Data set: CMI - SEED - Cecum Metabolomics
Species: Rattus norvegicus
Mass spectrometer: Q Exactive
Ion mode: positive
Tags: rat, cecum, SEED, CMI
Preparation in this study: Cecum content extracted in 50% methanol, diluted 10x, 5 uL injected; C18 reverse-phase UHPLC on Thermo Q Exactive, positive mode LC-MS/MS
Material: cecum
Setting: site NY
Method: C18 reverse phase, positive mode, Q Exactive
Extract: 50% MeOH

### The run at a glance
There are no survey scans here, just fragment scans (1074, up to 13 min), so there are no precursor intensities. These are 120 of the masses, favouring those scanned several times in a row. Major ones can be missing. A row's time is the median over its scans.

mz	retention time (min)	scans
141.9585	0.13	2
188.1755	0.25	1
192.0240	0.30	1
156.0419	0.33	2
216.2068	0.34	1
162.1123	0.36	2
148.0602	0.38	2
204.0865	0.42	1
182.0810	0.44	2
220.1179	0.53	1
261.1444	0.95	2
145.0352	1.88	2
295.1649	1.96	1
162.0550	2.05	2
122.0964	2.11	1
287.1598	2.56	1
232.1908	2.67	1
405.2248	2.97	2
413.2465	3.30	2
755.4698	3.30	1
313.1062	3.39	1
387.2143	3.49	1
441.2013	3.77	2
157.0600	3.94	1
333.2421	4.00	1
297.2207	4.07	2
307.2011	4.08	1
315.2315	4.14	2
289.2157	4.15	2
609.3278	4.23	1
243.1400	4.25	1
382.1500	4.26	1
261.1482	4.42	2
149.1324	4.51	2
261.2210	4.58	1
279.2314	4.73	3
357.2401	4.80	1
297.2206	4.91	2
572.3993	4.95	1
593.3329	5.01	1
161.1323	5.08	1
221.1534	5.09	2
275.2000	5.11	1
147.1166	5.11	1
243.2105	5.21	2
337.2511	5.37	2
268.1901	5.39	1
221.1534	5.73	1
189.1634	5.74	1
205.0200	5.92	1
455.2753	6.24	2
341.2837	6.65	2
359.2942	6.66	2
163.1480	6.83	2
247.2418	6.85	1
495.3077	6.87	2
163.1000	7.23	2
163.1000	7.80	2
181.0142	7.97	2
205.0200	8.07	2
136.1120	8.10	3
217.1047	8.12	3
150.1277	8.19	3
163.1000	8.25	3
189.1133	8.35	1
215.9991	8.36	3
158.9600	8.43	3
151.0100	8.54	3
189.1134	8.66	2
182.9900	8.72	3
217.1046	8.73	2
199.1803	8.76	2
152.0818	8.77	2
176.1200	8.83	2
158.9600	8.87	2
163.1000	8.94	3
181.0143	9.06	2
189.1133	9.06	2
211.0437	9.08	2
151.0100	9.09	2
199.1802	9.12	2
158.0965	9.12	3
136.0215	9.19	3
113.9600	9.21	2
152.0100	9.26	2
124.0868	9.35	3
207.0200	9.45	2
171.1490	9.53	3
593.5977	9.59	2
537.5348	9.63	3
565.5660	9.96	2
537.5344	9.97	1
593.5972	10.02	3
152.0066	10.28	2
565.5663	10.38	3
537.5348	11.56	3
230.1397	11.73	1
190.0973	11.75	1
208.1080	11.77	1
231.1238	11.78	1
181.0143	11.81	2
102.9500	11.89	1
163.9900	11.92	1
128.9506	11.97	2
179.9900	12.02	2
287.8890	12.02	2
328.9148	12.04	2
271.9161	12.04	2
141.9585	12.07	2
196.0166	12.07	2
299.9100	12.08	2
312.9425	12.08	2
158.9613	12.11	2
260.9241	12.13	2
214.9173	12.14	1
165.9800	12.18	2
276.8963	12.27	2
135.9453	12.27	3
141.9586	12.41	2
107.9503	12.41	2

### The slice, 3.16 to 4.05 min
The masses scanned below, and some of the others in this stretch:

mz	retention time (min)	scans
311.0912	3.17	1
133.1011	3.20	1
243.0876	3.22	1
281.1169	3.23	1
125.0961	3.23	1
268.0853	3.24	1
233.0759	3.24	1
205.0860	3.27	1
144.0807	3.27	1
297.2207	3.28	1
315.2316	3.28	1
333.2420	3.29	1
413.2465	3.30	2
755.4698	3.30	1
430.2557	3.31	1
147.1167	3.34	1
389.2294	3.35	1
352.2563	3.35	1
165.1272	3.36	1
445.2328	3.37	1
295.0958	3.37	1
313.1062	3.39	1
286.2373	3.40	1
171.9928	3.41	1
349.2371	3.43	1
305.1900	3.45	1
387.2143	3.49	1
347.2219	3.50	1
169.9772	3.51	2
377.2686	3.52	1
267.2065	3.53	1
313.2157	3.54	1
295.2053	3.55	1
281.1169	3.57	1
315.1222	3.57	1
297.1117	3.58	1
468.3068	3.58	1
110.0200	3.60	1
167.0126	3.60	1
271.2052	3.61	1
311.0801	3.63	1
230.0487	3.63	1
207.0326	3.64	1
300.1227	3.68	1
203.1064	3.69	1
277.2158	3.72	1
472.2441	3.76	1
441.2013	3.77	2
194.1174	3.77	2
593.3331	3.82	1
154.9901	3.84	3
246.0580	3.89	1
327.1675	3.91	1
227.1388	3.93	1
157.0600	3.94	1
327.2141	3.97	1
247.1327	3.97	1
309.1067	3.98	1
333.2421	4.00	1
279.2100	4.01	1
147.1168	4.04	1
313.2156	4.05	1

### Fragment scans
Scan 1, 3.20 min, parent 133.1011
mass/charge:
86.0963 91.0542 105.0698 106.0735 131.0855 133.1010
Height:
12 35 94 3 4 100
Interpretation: Neutral losses: C2H4 to 105.0698, C3H6 to 91.0542. Fragments with one fitting formula: 105.0698 C8H9+, 91.0542 C7H7+. Often a marker: 91.0542 (benzyl or tropylium); isomers are possible.

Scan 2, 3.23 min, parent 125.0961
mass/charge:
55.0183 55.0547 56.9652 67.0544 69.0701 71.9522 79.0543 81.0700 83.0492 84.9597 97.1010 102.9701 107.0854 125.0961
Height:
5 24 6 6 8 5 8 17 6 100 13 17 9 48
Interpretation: C8H13O+; most likely C8H12O as [M+H]+. No structure assigned.

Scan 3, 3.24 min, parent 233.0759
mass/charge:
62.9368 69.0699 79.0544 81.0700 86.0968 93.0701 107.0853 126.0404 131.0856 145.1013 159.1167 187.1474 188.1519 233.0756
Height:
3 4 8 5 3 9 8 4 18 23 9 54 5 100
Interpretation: Fragments with one fitting formula: 145.1013 C11H13+, 131.0856 C10H11+, 107.0853 C8H11+, 93.0701 C7H9+, 81.0700 C6H9+, 79.0544 C6H7+.

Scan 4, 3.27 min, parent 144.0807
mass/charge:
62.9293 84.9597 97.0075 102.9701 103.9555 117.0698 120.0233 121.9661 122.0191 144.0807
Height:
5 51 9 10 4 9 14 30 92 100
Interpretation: Composition C10H10N+; not identified further. Possibly formed in the source. Much of the strong signal is not assigned to this ion.

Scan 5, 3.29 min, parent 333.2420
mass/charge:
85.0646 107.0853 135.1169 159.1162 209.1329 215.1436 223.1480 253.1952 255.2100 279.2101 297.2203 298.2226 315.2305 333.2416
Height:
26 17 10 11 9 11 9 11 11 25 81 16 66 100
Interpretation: [M+H]+ of C21H32O3; a weak lead is Alfaxalone, CC(=O)C1CCC2C3CCC4CC(O)CCC4(C)C3C(=O)CC12C or something close to it. Estimated probability 0.69. Class: Steroids and steroid derivatives.
Fragment ions: 333.2416 C21H33O3+ precursor | 297.2203 C21H29O+ loss of 2 H2O | 279.2101 C21H27+ loss of 3 H2O | 255.2100 C19H27+ loss of C2H6O3 | 253.1952 C19H25+ | 215.1436 C15H19O+ | 159.1162 C12H15+ | 135.1169 C10H15+ | 107.0853 C8H11+ | 85.0646 C5H9O+
Possible structures for C21H32O3 [M+H]+ (probability): 46% Alfaxalone, CC(=O)C1CCC2C3CCC4CC(O)CCC4(C)C3C(=O)CC12C | 7% CC(=O)C1CCC2C3CCC4CC(O)CCC4(C)C3C3OC3C12C | 5% CC(=O)C1CCC2C3CCC4CC(O)CCC4(C)C34OC4CC12C | 5% CC1OC2C(=O)C3C(CCC4CC(O)CCC43C)C3CCC1C23C | 5% CC(=O)C1CCC2C3CCC4CCC(O)CC4(C)C3C(=O)CC12C | 32% other

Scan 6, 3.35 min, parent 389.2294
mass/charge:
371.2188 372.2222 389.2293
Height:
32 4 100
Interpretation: Tentatively Arbaprostil, CCCCCC(C)(O)C=CC1C(O)CC(=O)C1CC=CCCCC(=O)O (C21H34O5, [M+Na]+). Estimated probability 0.65. Class: Fatty Acyls.
Fragment ions: 389.2293 C21H34NaO5+ precursor | 371.2188 C21H32NaO4+ loss of H2O
Possible structures for C21H34O5 [M+Na]+ (probability): 65% Arbaprostil, CCCCCC(C)(O)C=CC1C(O)CC(=O)C1CC=CCCCC(=O)O | 4% Prostaglandin E2 methyl ester, CCCCCC(O)C=CC1C(O)CC(=O)C1CC=CCCCC(=O)OC | 3% CCCCCC(O)C=CC1C(CCCCCCC(=O)O)=C(C=O)CC1O | 28% other

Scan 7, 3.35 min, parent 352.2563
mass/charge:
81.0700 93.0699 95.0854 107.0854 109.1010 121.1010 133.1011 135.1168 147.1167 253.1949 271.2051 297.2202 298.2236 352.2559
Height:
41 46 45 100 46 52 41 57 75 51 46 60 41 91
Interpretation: Neutral losses: 3 H2O to 298.2236. Fragments with one fitting formula: 147.1167 C11H15+, 135.1168 C10H15+, 133.1011 C10H13+, 121.1010 C9H13+, 109.1010 C8H13+, 107.0854 C8H11+, 95.0854 C7H11+, 93.0699 C7H9+, 81.0700 C6H9+.

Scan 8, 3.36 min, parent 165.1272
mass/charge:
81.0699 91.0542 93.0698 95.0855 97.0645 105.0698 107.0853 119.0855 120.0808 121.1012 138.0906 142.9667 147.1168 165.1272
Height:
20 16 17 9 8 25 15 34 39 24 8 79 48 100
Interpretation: Neutral losses: H2O to 147.1168, C2H6O to 119.0855. Fragments with one fitting formula: 147.1168 C11H15+, 121.1012 C9H13+, 120.0808 C8H10N+, 119.0855 C9H11+, 107.0853 C8H11+, 105.0698 C8H9+, 97.0645 C6H9O+, 95.0855 C7H11+, 93.0698 C7H9+, 91.0542 C7H7+, 81.0699 C6H9+. Often a marker: 120.0808 (phenylalanine immonium), 91.0542 (benzyl or tropylium); isomers are possible.

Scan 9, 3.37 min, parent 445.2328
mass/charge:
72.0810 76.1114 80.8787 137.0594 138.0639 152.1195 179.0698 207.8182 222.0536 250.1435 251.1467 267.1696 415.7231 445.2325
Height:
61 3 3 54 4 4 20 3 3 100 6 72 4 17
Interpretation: Tentatively JBIR-94, COc1cc(CCC(=O)NCCCCNC(=O)CCc2ccc(O)c(OC)c2)ccc1O (C24H32N2O6, [M+H]+). Estimated probability 0.70. Class: Phenols.
Fragment ions: 445.2325 C24H33N2O6+ precursor | 267.1696 C14H23N2O3+ | 250.1435 C14H20NO3+ | 179.0698 C10H11O3+ | 137.0594 C8H9O2+ | 72.0810 C4H10N+
Possible structures for C24H32N2O6 [M+H]+ (probability): 70% JBIR-94, COc1cc(CCC(=O)NCCCCNC(=O)CCc2ccc(O)c(OC)c2)ccc1O | 30% other

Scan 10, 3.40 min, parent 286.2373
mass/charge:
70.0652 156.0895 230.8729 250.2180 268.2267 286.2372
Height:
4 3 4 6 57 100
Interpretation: C16H32NO3+; most likely C16H31NO3 as [M+H]+. No structure assigned. Estimated probability 0.75.
Fragment ions: 286.2372 C16H32NO3+ precursor | 268.2267 C16H30NO2+ loss of H2O | 70.0652 C4H8N+

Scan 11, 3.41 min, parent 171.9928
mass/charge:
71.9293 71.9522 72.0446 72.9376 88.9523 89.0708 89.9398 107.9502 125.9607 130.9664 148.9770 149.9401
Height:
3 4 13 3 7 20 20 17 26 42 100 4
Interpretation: Reads as inorganic or metal-containing ion. Estimated probability 0.80.

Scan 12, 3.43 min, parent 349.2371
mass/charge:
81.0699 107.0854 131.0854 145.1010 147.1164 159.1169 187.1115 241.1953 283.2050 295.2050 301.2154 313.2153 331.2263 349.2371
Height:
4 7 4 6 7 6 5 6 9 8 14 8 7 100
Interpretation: Tentatively Alfadolone, CC12CC(=O)C3C(CCC4CC(O)CCC43C)C1CCC2C(=O)CO (C21H32O4, [M+H]+). Estimated probability 0.61. Class: Steroids and steroid derivatives.
Fragment ions: 349.2371 C21H33O4+ precursor | 331.2263 C21H31O3+ loss of H2O | 313.2153 C21H29O2+ loss of 2 H2O | 301.2154 C20H29O2+ loss of CH4O2 | 295.2050 C21H27O+ loss of 3 H2O | 283.2050 C20H27O+ | 241.1953 C18H25+ | 187.1115 C13H15O+ | 159.1169 C12H15+ | 147.1164 C11H15+ | 145.1010 C11H13+ | 131.0854 C10H11+ | 107.0854 C8H11+ | 81.0699 C6H9+
Possible structures for C21H32O4 [M+H]+ (probability): 61% Alfadolone, CC12CC(=O)C3C(CCC4CC(O)CCC43C)C1CCC2C(=O)CO | 7% CC(=O)C1(O)CCC2C3CCC4CC(O)CCC4(C)C3C(=O)CC21C | 5% CC12CCCCC1CCC1C2C2CC3(C(O)O2)C(C(=O)CO)CCC13 | 4% CC12CCC(O)CC1CCC1C2C(=O)CC2(C)C1CCC(=O)C2(C)O | 23% other

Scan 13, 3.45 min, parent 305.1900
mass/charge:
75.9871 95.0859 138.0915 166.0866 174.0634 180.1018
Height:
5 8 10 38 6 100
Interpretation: Fragments with one fitting formula: 95.0859 C7H11+.

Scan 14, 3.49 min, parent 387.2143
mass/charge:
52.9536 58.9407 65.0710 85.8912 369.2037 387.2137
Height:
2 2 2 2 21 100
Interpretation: Best ion formula, uncertain: C21H32NaO5+. Estimated probability 0.86.
Fragment ions: 387.2137 C21H32NaO5+ precursor | 369.2037 C21H30NaO4+ loss of H2O

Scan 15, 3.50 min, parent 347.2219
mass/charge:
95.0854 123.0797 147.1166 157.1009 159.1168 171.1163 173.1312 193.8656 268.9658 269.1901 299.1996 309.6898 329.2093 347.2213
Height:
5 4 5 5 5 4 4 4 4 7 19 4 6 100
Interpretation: Best ion formula, uncertain: C21H31O4+. Estimated probability 0.86.
Fragment ions: 347.2213 C21H31O4+ precursor | 299.1996 C20H27O2+ loss of CH4O2 | 269.1901 C19H25O+ loss of C2H6O3 | 171.1163 C13H15+ | 159.1168 C12H15+ | 157.1009 C12H13+ | 147.1166 C11H15+ | 123.0797 C8H11O+ | 95.0854 C7H11+
Possible structures for C21H30O4 [M+H]+ (probability): 29% CC(=O)OC1CCC2(C)C3CCC4(C)C(=O)CCC4C3CC3OC32C1 | 4% CC12CCC3C(C)(CCC4C5(C)CCCC43COC5=O)C1CC(=O)O2 | 3% COC(=O)C1CC2OC23C2CCC4CC(=O)CCC4(C)C2CCC13C | 64% other

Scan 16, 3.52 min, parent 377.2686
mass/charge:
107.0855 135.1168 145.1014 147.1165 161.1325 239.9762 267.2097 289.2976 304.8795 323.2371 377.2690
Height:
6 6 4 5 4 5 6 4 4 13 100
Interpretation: Best ion formula, uncertain: C23H37O4+. Estimated probability 0.73.
Fragment ions: 377.2690 C23H37O4+ precursor | 323.2371 C23H31O+ loss of 3 H2O | 267.2097 C20H27+ | 161.1325 C12H17+ | 147.1165 C11H15+ | 145.1014 C11H13+ | 135.1168 C10H15+ | 107.0855 C8H11+
Possible structures for C23H36O4 [M+H]+ (probability): 16% CC12CCC(O)CC1CCC1C2CCC2(C)C(C3COC(=O)C3)CCC12O | 8% CC(CCC(=O)O)C1CCC2C3CCC4CC(O)CCC4(C)C3CC(=O)C12 | 6% CC(CC(=O)O)C1CCC2C3C(=O)CC4CC(O)CCC4(C)C3CCC12C | 4% CC12CCC3C(C(=O)CC4CC(O)CCC43C)C1CCC2CCCC(=O)O | 66% other

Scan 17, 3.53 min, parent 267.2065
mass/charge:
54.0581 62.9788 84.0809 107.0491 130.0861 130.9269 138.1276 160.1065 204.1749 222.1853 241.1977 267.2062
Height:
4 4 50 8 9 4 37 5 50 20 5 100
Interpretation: C15H27N2O2+; most likely C15H26N2O2 as [M+H]+. No structure assigned. Estimated probability 0.94. Class: Carboxylic acids and derivatives.
Fragment ions: 267.2062 C15H27N2O2+ precursor | 222.1853 C14H24NO+ loss of CH3NO | 204.1749 C14H22N+ loss of CH5NO2 | 138.1276 C9H16N+ | 130.0861 C6H12NO2+ | 107.0491 C7H7O+ | 84.0809 C5H10N+
Possible structures for C15H26N2O2 [M+H]+ (probability): 37% 2-amino-6-(2-pentylpyrrol-1-yl)hexanoic acid, CCCCCc1cccn1CCCCC(N)C(=O)O | 3% CCCC=CCC=CC=NCCCCC(N)C(=O)O (in silico) | 60% other

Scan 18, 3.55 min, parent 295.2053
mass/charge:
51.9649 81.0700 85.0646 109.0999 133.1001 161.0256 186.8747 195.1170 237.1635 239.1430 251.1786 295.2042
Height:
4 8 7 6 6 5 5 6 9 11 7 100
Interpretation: Best ion formula, uncertain: C21H27O+. Estimated probability 0.50.
Fragment ions: 295.2042 C21H27O+ precursor | 251.1786 C19H23+ loss of C2H4O | 239.1430 C17H19O+ loss of C4H8 | 237.1635 C18H21+ loss of C3H6O | 195.1170 C15H15+ | 133.1001 C10H13+ | 85.0646 C5H9O+ | 81.0700 C6H9+

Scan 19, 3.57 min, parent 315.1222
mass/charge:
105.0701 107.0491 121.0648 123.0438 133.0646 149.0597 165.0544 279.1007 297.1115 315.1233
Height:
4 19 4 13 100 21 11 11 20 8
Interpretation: C18H19O5+; most likely C18H18O5 as [M+H]+. No structure assigned. Estimated probability 0.99. Class: Furanoid lignans.
Fragment ions: 315.1233 C18H19O5+ precursor | 297.1115 C18H17O4+ loss of H2O | 279.1007 C18H15O3+ loss of 2 H2O | 165.0544 C9H9O3+ | 149.0597 C9H9O2+ | 133.0646 C9H9O+ | 123.0438 C7H7O2+ | 107.0491 C7H7O+
Possible structures for C18H18O5 [M+H]+ (probability): 26% 5-Hydroxyenterolactone, O=C1OCC(Cc2cccc(O)c2)C1Cc1cc(O)cc(O)c1 | 10% 4'-Hydroxyenterolactone, O=C1OCC(Cc2ccc(O)c(O)c2)C1Cc1cccc(O)c1 | 8% 4-Hydroxyenterolactone, O=C1OCC(Cc2cccc(O)c2)C1Cc1ccc(O)c(O)c1 | 4% 6'-Hydroxyenterolactone, O=C1OCC(Cc2cc(O)ccc2O)C1Cc1cccc(O)c1 | 4% 6-Hydroxyenterolactone, O=C1OCC(Cc2cccc(O)c2)C1Cc1cc(O)ccc1O | 48% other

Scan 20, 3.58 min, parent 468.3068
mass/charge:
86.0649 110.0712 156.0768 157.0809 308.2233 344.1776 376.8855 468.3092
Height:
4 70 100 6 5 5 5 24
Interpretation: Composition C24H42N3O6+; not identified further. A better scan would help confirm this. Estimated probability 0.92.
Fragment ions: 468.3092 C24H42N3O6+ precursor | 156.0768 C6H10N3O2+ | 110.0712 C5H8N3+

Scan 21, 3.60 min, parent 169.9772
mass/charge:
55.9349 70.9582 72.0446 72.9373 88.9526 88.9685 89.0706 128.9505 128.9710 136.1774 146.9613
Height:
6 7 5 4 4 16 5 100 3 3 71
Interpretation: Reads as inorganic or metal-containing ion. Estimated probability 0.80.

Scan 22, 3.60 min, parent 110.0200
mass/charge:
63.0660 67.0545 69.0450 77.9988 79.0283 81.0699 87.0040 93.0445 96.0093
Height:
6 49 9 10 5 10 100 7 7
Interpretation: Unknown.

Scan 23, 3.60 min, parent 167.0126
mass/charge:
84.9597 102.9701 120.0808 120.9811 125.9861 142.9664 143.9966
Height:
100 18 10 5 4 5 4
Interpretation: Likely calcium adduct ion: CaC5H7N2O2+. Estimated probability 0.86.

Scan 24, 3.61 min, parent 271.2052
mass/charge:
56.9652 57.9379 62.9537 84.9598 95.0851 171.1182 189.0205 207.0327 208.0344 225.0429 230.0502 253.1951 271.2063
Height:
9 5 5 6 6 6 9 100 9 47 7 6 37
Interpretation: Reads as siloxane background ion. Estimated probability 0.95.

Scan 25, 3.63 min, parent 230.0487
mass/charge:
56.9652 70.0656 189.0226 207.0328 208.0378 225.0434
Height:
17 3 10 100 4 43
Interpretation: Reads as siloxane background ion. Estimated probability 0.95.

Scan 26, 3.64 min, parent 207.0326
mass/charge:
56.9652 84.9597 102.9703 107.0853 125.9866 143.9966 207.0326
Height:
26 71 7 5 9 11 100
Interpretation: Reads as inorganic or metal-containing ion. Estimated probability 0.80.

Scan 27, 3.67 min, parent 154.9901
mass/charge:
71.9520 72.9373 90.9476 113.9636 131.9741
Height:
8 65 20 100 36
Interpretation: Reads as inorganic or metal-containing ion. Estimated probability 0.80.

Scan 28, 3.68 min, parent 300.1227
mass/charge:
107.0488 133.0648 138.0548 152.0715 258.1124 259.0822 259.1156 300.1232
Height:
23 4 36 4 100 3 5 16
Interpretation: C17H18NO4+; most likely C17H17NO4 as [M+H]+. No structure assigned. Estimated probability 0.89.
Fragment ions: 300.1232 C17H18NO4+ precursor | 258.1124 C15H16NO3+ loss of C2H2O | 138.0548 C7H8NO2+ | 133.0648 C9H9O+ | 107.0488 C7H7O+
Possible structures for C17H17NO4 [M+H]+ (probability): 6% CC(=O)N1CC(c2ccc(O)cc2)Cc2c(O)cc(O)cc21 (in silico) | 5% CC(=O)Nc1cc2c(cc1O)OCC(c1ccc(O)cc1)C2 (in silico) | 89% other

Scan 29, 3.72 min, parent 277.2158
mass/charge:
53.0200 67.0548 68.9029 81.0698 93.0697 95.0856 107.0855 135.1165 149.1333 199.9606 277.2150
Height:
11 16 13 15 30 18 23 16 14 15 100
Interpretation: C18H29O2+; most likely C18H28O2 as [M+H]+. No structure assigned. Estimated probability 0.70.
Fragment ions: 277.2150 C18H29O2+ precursor | 149.1333 C11H17+ | 135.1165 C10H15+ | 107.0855 C8H11+ | 95.0856 C7H11+ | 93.0697 C7H9+ | 81.0698 C6H9+ | 67.0548 C5H7+

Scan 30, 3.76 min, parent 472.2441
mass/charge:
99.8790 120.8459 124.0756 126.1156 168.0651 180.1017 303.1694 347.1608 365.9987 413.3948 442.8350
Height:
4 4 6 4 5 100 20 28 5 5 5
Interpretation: Best ion formula, uncertain: C25H34N3O6+. This ion alone may not settle the call. Estimated probability 0.58.
Fragment ions: 347.1608 C18H23N2O5+ | 303.1694 C17H23N2O3+ | 180.1017 C10H14NO2+ | 168.0651 C8H10NO3+ | 124.0756 C7H10NO+

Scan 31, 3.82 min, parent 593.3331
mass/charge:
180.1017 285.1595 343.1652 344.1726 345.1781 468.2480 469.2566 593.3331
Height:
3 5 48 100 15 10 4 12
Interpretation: C33H45N4O6+; most likely C33H44N4O6 as [M+H]+. No structure assigned. Estimated probability 0.74. Class: Tetrapyrroles and derivatives.
Fragment ions: 593.3331 C33H45N4O6+ precursor | 468.2480 C26H34N3O5+ | 344.1726 C19H24N2O4+• | 343.1652 C19H23N2O4+ | 285.1595 C17H21N2O2+
Possible structures for C33H44N4O6 [M+H]+ (probability): 16% CCC1=C(C)C(Cc2[nH]c(C=C3N=C(CC4NC(=O)C(C)C4CC)C(C)=C3CCC(=O)O)c(CCC(=O)O)c2C)NC1=O (in silico) | 84% other

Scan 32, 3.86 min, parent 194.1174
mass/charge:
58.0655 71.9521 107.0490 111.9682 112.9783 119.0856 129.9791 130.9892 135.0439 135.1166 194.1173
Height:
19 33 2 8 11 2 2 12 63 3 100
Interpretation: C11H16NO2+; most likely C11H16NO2 as [M]+. No structure assigned. Estimated probability 0.81.
Fragment ions: 194.1173 C11H16NO2+ precursor | 135.1166 C10H15+ loss of CHNO2 | 135.0439 C8H7O2+ loss of C3H9N | 58.0655 C3H8N+
Possible structures for C11H16NO2 [M]+ (probability): 48% (4-carboxyphenyl)methyl-trimethylazanium, C[N+](C)(C)Cc1ccc(C(=O)O)cc1 | 3% (3-carboxyphenyl)methyl-trimethylazanium, C[N+](C)(C)Cc1cccc(C(=O)O)c1 | 49% other

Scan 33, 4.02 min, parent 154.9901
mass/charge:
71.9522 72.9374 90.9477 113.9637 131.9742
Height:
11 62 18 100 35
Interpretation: Reads as inorganic or metal-containing ion. Estimated probability 0.80.

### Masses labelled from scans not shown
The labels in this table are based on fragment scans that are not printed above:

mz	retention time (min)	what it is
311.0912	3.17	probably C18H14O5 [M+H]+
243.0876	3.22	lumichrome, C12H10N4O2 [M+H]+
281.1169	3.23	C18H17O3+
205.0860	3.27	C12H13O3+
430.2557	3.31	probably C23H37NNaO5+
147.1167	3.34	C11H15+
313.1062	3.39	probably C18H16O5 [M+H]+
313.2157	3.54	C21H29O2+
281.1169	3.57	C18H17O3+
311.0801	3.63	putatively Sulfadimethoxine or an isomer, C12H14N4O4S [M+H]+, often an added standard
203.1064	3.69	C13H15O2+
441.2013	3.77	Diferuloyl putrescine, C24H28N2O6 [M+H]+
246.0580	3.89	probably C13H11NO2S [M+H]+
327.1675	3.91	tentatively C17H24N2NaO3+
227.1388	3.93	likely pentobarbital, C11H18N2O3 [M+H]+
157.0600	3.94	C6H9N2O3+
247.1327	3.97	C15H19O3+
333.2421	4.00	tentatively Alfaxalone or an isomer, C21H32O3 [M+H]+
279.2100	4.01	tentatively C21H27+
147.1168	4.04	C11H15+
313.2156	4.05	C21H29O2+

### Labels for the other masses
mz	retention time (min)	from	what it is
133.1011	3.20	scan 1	not assigned
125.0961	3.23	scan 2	probably C8H12O [M+H]+
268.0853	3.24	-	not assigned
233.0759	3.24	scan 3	not assigned
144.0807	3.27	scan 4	probably C10H10N+ (the spectrum may be mixed)
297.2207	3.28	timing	probably [M+H-2H2O]+ of the molecule that gives 333.2420 (tentatively Alfaxalone or an isomer)
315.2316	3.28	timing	probably [M+H-H2O]+ of the molecule that gives 333.2420 (tentatively Alfaxalone or an isomer)
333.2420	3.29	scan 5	tentatively Alfaxalone or an isomer, C21H32O3 [M+H]+
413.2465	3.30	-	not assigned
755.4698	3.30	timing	probably [2M+Na]+ of the molecule that gives 389.2294 (tentatively Arbaprostil)
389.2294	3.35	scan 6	tentatively Arbaprostil, C21H34O5 [M+Na]+
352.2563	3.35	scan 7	not assigned
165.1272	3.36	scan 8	not assigned
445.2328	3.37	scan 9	tentatively JBIR-94, C24H32N2O6 [M+H]+
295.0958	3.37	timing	probably [M+H-H2O]+ of the molecule that gives 313.1062 (C18H16O5)
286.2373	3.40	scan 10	probably C16H31NO3 [M+H]+
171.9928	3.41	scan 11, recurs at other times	probably an inorganic or metal-containing ion (perhaps background, or a peak's tail)
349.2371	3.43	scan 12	tentatively Alfadolone, C21H32O4 [M+H]+
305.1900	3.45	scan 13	not assigned
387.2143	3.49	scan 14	tentatively C21H32NaO5+
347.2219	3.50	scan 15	tentatively C21H31O4+
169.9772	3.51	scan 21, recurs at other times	probably an inorganic or metal-containing ion (perhaps background, or a peak's tail)
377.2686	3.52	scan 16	tentatively C23H37O4+
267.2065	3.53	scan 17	probably C15H26N2O2 [M+H]+
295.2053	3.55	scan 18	tentatively C21H27O+
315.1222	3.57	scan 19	probably C18H18O5 [M+H]+
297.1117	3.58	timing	probably [M+H-H2O]+ of the molecule that gives 315.1222 (C18H18O5)
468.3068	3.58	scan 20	probably C24H42N3O6+
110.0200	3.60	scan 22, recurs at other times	not assigned (perhaps background, or a peak's tail)
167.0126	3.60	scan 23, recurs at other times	probably a calcium adduct ion (perhaps background, or a peak's tail)
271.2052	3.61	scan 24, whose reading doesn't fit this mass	not assigned
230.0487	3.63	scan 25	probably a siloxane background ion
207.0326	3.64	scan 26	probably an inorganic or metal-containing ion
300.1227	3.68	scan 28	probably C17H17NO4 [M+H]+
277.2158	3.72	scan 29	probably C18H28O2 [M+H]+
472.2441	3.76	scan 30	tentatively C25H34N3O6+
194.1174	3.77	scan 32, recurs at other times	probably C11H16NO2 [M]+ (perhaps background, or a peak's tail)
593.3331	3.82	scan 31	probably C33H44N4O6 [M+H]+
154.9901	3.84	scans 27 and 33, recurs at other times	probably an inorganic or metal-containing ion (perhaps background, or a peak's tail)
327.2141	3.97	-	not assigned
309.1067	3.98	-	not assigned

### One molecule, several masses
- At 3.29 min, 3 masses probably come from one molecule, tentatively Alfaxalone or an isomer (C21H32O3): 333.2420 [M+H]+, 315.2316 [M+H-H2O]+ and 297.2207 [M+H-2H2O]+.
- At 3.35 min, 2 masses probably come from one molecule, tentatively Arbaprostil (C21H34O5): 389.2294 [M+Na]+ and 755.4698 [2M+Na]+.
- At 3.39 min, 2 masses probably come from one molecule, C18H16O5: 313.1062 [M+H]+ and 295.0958 [M+H-H2O]+.
- At 3.57 min, 2 masses probably come from one molecule, C18H18O5: 315.1222 [M+H]+ and 297.1117 [M+H-H2O]+.